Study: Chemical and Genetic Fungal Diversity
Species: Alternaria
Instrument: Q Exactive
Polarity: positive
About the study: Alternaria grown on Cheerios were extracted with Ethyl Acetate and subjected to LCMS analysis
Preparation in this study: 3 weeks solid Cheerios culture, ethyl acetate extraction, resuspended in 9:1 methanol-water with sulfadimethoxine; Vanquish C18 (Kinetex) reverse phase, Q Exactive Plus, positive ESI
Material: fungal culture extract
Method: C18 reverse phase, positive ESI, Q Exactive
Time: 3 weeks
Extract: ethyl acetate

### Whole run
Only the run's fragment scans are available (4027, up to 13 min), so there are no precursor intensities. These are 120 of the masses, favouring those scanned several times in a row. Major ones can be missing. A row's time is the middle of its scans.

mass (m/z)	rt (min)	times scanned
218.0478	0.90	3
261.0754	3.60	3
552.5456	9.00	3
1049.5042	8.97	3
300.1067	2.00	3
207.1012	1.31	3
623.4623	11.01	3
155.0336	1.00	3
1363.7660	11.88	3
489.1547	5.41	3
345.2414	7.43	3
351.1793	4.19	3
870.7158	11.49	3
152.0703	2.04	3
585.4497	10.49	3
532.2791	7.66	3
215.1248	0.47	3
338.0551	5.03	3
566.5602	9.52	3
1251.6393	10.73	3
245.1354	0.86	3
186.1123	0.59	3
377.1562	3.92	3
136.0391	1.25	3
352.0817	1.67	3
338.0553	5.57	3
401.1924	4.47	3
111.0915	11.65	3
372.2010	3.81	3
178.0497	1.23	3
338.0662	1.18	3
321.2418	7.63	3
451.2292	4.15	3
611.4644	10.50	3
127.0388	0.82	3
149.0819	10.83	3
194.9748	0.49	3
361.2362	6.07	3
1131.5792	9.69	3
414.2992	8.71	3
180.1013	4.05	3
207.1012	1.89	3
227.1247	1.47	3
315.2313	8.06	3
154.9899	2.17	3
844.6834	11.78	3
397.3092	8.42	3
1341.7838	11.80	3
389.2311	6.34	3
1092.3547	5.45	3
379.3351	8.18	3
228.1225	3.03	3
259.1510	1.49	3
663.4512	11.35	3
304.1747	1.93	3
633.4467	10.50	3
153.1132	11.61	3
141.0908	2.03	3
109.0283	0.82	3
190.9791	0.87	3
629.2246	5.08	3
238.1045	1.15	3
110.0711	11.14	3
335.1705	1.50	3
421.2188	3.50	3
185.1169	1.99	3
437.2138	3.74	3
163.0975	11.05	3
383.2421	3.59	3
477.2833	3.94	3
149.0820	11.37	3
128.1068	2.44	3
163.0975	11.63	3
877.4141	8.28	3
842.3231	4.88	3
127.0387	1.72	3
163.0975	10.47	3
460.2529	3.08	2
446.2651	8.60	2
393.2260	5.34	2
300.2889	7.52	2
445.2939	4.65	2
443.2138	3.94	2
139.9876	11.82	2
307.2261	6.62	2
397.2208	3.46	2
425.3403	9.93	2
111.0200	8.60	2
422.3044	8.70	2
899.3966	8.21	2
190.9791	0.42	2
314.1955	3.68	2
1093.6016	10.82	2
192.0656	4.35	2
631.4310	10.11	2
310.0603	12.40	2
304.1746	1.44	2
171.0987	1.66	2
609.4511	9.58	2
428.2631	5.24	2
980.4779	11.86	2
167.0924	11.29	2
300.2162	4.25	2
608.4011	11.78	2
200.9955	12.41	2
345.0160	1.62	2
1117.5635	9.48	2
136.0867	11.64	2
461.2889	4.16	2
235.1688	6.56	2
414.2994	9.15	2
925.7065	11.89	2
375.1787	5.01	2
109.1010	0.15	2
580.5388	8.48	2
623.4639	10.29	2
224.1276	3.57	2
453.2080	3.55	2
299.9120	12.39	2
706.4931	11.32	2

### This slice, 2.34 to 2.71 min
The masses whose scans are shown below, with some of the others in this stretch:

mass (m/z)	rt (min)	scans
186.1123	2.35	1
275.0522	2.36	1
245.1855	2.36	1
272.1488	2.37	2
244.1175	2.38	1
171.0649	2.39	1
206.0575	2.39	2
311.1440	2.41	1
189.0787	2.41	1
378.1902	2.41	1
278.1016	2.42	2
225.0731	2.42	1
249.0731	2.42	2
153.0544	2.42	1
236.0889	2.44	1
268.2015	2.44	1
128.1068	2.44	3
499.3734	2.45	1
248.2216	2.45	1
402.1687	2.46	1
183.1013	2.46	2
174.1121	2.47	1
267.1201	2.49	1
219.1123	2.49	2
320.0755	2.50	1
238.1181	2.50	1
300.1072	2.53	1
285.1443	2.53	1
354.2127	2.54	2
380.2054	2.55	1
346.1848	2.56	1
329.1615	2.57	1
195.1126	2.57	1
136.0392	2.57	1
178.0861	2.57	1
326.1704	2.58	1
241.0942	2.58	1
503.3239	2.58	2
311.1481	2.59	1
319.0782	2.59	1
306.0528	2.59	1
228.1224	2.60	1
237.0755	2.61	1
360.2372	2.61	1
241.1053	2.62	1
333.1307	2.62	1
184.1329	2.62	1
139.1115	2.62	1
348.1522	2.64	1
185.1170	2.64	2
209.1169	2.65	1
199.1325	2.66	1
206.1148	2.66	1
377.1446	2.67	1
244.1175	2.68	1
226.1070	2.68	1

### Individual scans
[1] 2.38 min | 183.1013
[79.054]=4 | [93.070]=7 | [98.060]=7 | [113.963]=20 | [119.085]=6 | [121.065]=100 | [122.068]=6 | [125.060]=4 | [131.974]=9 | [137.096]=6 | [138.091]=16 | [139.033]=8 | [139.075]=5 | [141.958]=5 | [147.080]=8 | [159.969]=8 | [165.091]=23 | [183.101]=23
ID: Assigned ions: 165.091 C10H13O2+, 121.065 C8H9O+. The ion is C10H15O3+. (p = 1.00)

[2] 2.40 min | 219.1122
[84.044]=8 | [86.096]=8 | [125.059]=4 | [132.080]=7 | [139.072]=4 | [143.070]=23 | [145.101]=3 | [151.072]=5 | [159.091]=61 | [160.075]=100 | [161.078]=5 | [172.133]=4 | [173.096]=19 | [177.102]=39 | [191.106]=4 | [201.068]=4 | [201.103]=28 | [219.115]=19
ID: Assigned ions: 177.102 C10H13N2O+, 160.075 C10H10NO+, 159.091 C10H11N2+. Likely formula C12H14N2O2 ([M+H]+, ion C12H15N2O2+). (p = 0.83) Likely class: Indoles and derivatives.

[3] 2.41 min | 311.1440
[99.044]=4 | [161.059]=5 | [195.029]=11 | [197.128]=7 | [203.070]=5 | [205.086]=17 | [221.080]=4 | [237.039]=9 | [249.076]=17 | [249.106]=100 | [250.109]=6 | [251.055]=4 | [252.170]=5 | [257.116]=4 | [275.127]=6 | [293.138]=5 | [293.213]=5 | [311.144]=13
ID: Likely formula C10H20N6O4 ([M+Na]+, ion C10H20N6NaO4+). Another ion of the same compound would help confirm this. (p = 0.76)

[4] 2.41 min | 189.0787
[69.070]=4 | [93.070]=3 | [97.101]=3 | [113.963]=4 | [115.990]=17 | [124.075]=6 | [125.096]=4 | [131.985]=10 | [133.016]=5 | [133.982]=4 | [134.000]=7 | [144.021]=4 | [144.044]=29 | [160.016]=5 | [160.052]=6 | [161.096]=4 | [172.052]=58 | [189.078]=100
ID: Precursor loses NH3 to 172.052. Fragment formulas: 172.052 C8H11ClNO+, 115.990 C4H3ClNO+. Tentative composition C8H14ClN2O+. (p = 0.60)

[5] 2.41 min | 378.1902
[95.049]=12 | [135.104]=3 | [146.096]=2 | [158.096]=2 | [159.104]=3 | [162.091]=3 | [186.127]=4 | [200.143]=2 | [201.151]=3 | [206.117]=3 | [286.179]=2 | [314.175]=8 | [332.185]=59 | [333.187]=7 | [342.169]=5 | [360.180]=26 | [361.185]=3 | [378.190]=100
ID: Fragment formulas: 360.180 C20H26NO5+, 332.185 C19H26NO4+, 95.049 C6H7O+. Likely formula C20H27NO6 ([M+H]+, ion C20H28NO6+). (p = 0.84)

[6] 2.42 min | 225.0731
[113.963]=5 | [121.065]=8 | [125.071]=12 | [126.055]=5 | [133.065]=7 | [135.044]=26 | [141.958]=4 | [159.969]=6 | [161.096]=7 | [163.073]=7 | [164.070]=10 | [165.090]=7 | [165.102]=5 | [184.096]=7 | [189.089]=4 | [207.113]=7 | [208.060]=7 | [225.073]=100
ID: Tentative composition C9H14NaO5+. This scan alone may not settle the call.

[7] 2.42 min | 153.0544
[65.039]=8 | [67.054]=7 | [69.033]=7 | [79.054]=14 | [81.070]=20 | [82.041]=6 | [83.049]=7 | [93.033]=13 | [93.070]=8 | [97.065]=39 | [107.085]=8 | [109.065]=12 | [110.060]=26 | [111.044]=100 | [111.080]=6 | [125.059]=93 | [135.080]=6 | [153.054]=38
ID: Fragments: 125.059 C7H9O2+, 111.044 C6H7O2+. The ion is C8H9O3+. (p = 1.00)

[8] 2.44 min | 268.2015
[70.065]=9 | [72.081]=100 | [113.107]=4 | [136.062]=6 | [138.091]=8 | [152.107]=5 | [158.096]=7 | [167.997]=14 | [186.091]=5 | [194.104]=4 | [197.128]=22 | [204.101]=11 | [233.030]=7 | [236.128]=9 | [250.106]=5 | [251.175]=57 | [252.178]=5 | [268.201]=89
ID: Fragment formulas: 251.175 C14H23N2O2+, 72.081 C4H10N+. Likely formula C14H25N3O2 ([M+H]+, ion C14H26N3O2+). (p = 0.73)

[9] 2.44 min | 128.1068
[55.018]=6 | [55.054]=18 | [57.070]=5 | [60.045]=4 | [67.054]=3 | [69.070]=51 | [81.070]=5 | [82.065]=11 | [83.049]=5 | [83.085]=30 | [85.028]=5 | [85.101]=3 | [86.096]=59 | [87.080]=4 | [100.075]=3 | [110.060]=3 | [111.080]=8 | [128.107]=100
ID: The ion is C7H14NO+. (p = 1.00)

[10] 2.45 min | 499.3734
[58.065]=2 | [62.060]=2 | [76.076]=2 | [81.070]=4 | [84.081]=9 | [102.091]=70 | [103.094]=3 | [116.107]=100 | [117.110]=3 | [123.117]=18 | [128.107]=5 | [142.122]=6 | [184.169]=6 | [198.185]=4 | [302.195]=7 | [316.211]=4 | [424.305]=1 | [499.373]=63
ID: Assigned ions: 302.195 C15H28NO5+, 184.169 C11H22NO+, 123.117 C9H15+, 116.107 C6H14NO+, 102.091 C5H12NO+, 84.081 C5H10N+. Likely formula C27H50N2O6 ([M+H]+, ion C27H51N2O6+). (p = 0.97)

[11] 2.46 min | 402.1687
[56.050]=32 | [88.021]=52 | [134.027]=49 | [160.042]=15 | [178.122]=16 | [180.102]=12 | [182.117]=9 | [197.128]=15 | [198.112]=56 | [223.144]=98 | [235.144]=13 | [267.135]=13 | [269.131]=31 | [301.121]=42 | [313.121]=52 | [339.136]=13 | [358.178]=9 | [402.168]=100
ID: Fragment formulas: 313.121 C14H21N2O4S+, 223.144 C12H19N2O2+, 198.112 C10H16NO3+, 88.021 C3H6NS+. Likely formula C17H27N3O6S ([M+H]+, ion C17H28N3O6S+). (p = 0.93) Likely class: Carboxylic acids and derivatives.

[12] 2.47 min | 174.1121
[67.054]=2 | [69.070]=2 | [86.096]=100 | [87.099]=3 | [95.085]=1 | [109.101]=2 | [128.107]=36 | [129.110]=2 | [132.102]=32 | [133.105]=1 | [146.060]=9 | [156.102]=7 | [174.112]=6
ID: Losses: H2O (water) to 156.102, C2H2O (ketene) to 132.102, CH2O2 (formic acid (or H2O + CO)) to 128.107. Diagnostic: 86.096 leucine/isoleucine immonium. Putatively N-acetyl-l-leucine (C8H15NO3, [M+H]+): CC(=O)NC(CC(C)C)C(=O)O A positional isomer or stereoisomer could give the same spectrum.

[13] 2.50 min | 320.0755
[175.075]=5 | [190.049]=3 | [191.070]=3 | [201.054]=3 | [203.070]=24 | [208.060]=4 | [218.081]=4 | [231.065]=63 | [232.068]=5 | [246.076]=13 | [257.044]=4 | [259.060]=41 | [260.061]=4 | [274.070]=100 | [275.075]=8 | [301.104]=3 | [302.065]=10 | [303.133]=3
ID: Assigned ions: 274.070 C14H12NO5+, 231.065 C13H11O4+. Likely formula C15H13NO7 ([M+H]+, ion C15H14NO7+). (p = 0.96)

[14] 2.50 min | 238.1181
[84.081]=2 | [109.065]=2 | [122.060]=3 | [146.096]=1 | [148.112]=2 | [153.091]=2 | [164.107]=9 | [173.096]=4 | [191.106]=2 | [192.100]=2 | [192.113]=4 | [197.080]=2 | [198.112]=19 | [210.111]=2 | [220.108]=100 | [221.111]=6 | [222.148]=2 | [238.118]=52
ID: Fragment formulas: 220.108 C11H14N3O2+, 198.112 C10H16NO3+, 192.113 C10H14N3O+, 164.107 C10H14NO+. Tentative composition C11H16N3O3+. (p = 0.51)

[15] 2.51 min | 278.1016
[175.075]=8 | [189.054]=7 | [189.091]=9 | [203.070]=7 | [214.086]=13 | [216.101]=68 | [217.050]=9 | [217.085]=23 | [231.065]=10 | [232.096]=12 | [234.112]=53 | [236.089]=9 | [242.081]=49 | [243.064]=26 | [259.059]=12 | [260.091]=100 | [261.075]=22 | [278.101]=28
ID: Fragment formulas: 260.091 C14H14NO4+, 216.101 C13H14NO2+. The ion is C14H16NO5+. (p = 0.99)

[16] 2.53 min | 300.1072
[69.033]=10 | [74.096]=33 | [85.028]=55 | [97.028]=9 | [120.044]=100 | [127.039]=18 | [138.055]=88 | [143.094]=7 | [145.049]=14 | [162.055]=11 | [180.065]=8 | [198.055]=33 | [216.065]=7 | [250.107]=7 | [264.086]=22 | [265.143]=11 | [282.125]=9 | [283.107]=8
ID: Fragment formulas: 264.086 C13H14NO5+, 198.055 C12H8NO2+, 138.055 C7H8NO2+, 120.044 C7H6NO+, 85.028 C4H5O2+, 74.096 C4H12N+. Likely formula C13H17NO7 ([M+H]+, ion C13H18NO7+). (p = 0.96).
Structure candidates for C13H17NO7 [M+H]+, most likely first:
- O=C(O)c1ccccc1NC1OC(CO)C(O)C(O)C1O (0.36)
- anthraniloyl-O-glucose, Nc1ccccc1C(=O)OC1OC(CO)C(O)C(O)C1O (0.05)
- something else (0.59)

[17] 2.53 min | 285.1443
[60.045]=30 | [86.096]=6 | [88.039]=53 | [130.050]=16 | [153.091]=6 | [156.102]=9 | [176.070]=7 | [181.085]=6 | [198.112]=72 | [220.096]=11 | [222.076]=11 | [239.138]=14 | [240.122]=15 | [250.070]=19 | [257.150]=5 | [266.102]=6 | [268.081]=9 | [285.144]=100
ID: Fragments: 198.112 C10H16NO3+, 130.050 C5H8NO3+, 88.039 C3H6NO2+, 60.045 C2H6NO+. The ion is C13H21N2O5+. (p = 0.99)

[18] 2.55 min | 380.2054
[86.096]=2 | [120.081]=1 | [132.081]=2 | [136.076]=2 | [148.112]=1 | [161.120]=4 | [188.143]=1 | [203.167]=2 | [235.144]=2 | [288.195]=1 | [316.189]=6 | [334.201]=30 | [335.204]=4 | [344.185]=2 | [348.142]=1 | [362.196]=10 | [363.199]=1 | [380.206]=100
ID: Likely formula C20H29NO6 ([M+H]+, ion C20H30NO6+). (p = 0.81)

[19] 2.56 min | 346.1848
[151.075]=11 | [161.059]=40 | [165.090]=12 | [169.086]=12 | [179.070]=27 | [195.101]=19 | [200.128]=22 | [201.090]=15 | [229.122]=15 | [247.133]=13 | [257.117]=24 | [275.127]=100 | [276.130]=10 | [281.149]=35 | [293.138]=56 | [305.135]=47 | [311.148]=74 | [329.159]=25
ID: Assigned product ions: 311.148 C16H23O6+, 293.138 C16H21O5+, 275.127 C16H19O4+, 161.059 C10H9O2+. The ion is C16H28NO7+. (p = 1.00)

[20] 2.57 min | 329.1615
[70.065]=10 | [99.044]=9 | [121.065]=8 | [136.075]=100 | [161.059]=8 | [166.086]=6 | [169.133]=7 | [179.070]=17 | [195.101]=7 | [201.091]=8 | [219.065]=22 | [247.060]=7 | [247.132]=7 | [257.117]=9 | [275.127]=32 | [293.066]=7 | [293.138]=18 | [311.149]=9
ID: Tentative formulas, best first: C15H26N2O4P+ 0.88. Top candidate: [M+H]+ of C15H25N2O4P. Under C15H26N2O4P+: fragments: 136.075 C8H10NO+, 121.065 C8H9O+, 70.065 C4H8N+.

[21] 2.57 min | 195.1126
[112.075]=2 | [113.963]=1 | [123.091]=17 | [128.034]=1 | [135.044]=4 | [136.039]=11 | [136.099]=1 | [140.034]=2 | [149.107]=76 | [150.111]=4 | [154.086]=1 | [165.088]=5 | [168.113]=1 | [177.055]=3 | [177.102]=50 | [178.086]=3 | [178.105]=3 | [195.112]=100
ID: Fragment formulas: 177.102 C10H13N2O+, 149.107 C9H13N2+, 136.039 C7H6NO2+, 123.091 C7H11N2+. The ion is C10H15N2O2+. (p = 0.99).
Structure candidates for C10H14N2O2 [M+H]+, most likely first:
- 3-ethyl-4-(1H-imidazol-5-ylmethyl)oxolan-2-one, CCC1C(=O)OCC1Cc1cnc[nH]1 (0.11)
- Laccarin, CC(O)=C1C(O)=NC2C1=NCCC2C (0.07)
- 3-(4,5,6,7-tetrahydro-1H-benzimidazol-2-yl)propanoic acid, O=C(O)CCc1nc2c([nH]1)CCCC2 (0.04)
- something else (0.78)

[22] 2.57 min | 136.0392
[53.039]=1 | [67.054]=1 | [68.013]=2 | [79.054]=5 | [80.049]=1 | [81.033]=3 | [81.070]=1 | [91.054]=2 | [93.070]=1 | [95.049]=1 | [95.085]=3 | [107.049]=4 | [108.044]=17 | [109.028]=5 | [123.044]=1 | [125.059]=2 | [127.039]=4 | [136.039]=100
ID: Peaks explained: 109.028 C6H5O2+, 108.044 C6H6NO+, 81.033 C5H5O+, 80.049 C5H6N+, 68.013 C3H2NO+, 53.039 C4H5+. The ion is C7H6NO2+. (p = 0.98)

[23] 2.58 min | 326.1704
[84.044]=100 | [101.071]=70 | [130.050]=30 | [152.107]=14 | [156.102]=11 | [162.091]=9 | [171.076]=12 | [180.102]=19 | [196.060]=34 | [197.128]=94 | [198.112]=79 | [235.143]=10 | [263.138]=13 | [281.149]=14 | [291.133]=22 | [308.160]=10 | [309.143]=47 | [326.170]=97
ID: Fragments: 198.112 C10H16NO3+, 197.128 C10H17N2O2+, 84.044 C4H6NO+. The ion is C15H24N3O5+. (p = 0.97)

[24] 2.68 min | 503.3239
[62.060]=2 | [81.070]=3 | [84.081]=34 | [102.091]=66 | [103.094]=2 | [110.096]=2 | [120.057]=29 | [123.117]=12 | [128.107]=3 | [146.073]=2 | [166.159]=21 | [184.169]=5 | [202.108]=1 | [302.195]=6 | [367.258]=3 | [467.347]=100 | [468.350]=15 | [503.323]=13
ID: Precursor loses HCl to 467.347. By mass alone: 166.159 C11H20N+, 123.117 C9H15+, 102.091 C5H12NO+, 84.081 C5H10N+. Possible markers: 84.081 (lysine or pipecolate immonium).

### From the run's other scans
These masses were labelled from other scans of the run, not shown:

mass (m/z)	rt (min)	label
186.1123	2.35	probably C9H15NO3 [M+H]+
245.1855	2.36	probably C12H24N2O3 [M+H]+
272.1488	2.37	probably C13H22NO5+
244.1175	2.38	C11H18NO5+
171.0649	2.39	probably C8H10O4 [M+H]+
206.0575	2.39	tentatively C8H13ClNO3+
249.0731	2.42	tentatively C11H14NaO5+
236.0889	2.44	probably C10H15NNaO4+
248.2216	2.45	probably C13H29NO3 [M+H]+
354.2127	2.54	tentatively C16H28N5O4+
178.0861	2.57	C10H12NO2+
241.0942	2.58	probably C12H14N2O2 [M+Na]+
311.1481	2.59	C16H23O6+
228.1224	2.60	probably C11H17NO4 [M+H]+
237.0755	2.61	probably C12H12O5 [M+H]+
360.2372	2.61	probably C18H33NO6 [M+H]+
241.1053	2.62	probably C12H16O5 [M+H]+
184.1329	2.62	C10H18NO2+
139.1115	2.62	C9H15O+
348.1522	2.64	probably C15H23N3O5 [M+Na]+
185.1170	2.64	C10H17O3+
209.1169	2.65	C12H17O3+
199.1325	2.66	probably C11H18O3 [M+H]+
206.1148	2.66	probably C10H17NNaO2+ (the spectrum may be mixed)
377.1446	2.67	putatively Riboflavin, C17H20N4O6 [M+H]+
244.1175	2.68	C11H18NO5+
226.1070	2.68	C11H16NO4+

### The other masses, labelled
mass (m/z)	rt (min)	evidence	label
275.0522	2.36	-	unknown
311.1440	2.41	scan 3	probably C10H20N6O4 [M+Na]+
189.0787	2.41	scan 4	tentatively C8H14ClN2O+
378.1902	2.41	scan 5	probably C20H27NO6 [M+H]+
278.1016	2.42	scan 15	C14H16NO5+
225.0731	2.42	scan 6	tentatively C9H14NaO5+
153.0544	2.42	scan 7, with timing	probably [M+H-H2O]+ of the molecule that gives 171.0649 (C8H10O4)
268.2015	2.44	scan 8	probably C14H25N3O2 [M+H]+
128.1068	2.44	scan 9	C7H14NO+
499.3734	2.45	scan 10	probably C27H50N2O6 [M+H]+
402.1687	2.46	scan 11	probably C17H27N3O6S [M+H]+
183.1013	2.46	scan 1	C10H15O3+
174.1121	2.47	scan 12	putatively N-acetyl-l-leucine or an isomer, C8H15NO3 [M+H]+
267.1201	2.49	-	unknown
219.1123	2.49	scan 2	probably C12H14N2O2 [M+H]+
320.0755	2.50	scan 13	probably C15H13NO7 [M+H]+
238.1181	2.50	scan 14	tentatively C11H16N3O3+
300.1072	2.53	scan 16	probably C13H17NO7 [M+H]+
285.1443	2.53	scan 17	C13H21N2O5+
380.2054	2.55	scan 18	probably C20H29NO6 [M+H]+
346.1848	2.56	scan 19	C16H28NO7+
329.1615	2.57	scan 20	unknown
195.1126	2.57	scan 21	C10H15N2O2+
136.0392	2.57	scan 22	C7H6NO2+
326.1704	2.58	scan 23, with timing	probably [M+H]+ of the molecule that gives 348.1522 (C15H23N3O5)
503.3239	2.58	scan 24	unknown
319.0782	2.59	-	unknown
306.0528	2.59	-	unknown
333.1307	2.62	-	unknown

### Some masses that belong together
- At 2.39 min, 2 masses probably come from one molecule, C8H10O4: 171.0649 [M+H]+ and 153.0544 [M+H-H2O]+.
- At 2.64 min, 2 masses probably come from one molecule, C15H23N3O5: 348.1522 [M+Na]+ and 326.1704 [M+H]+.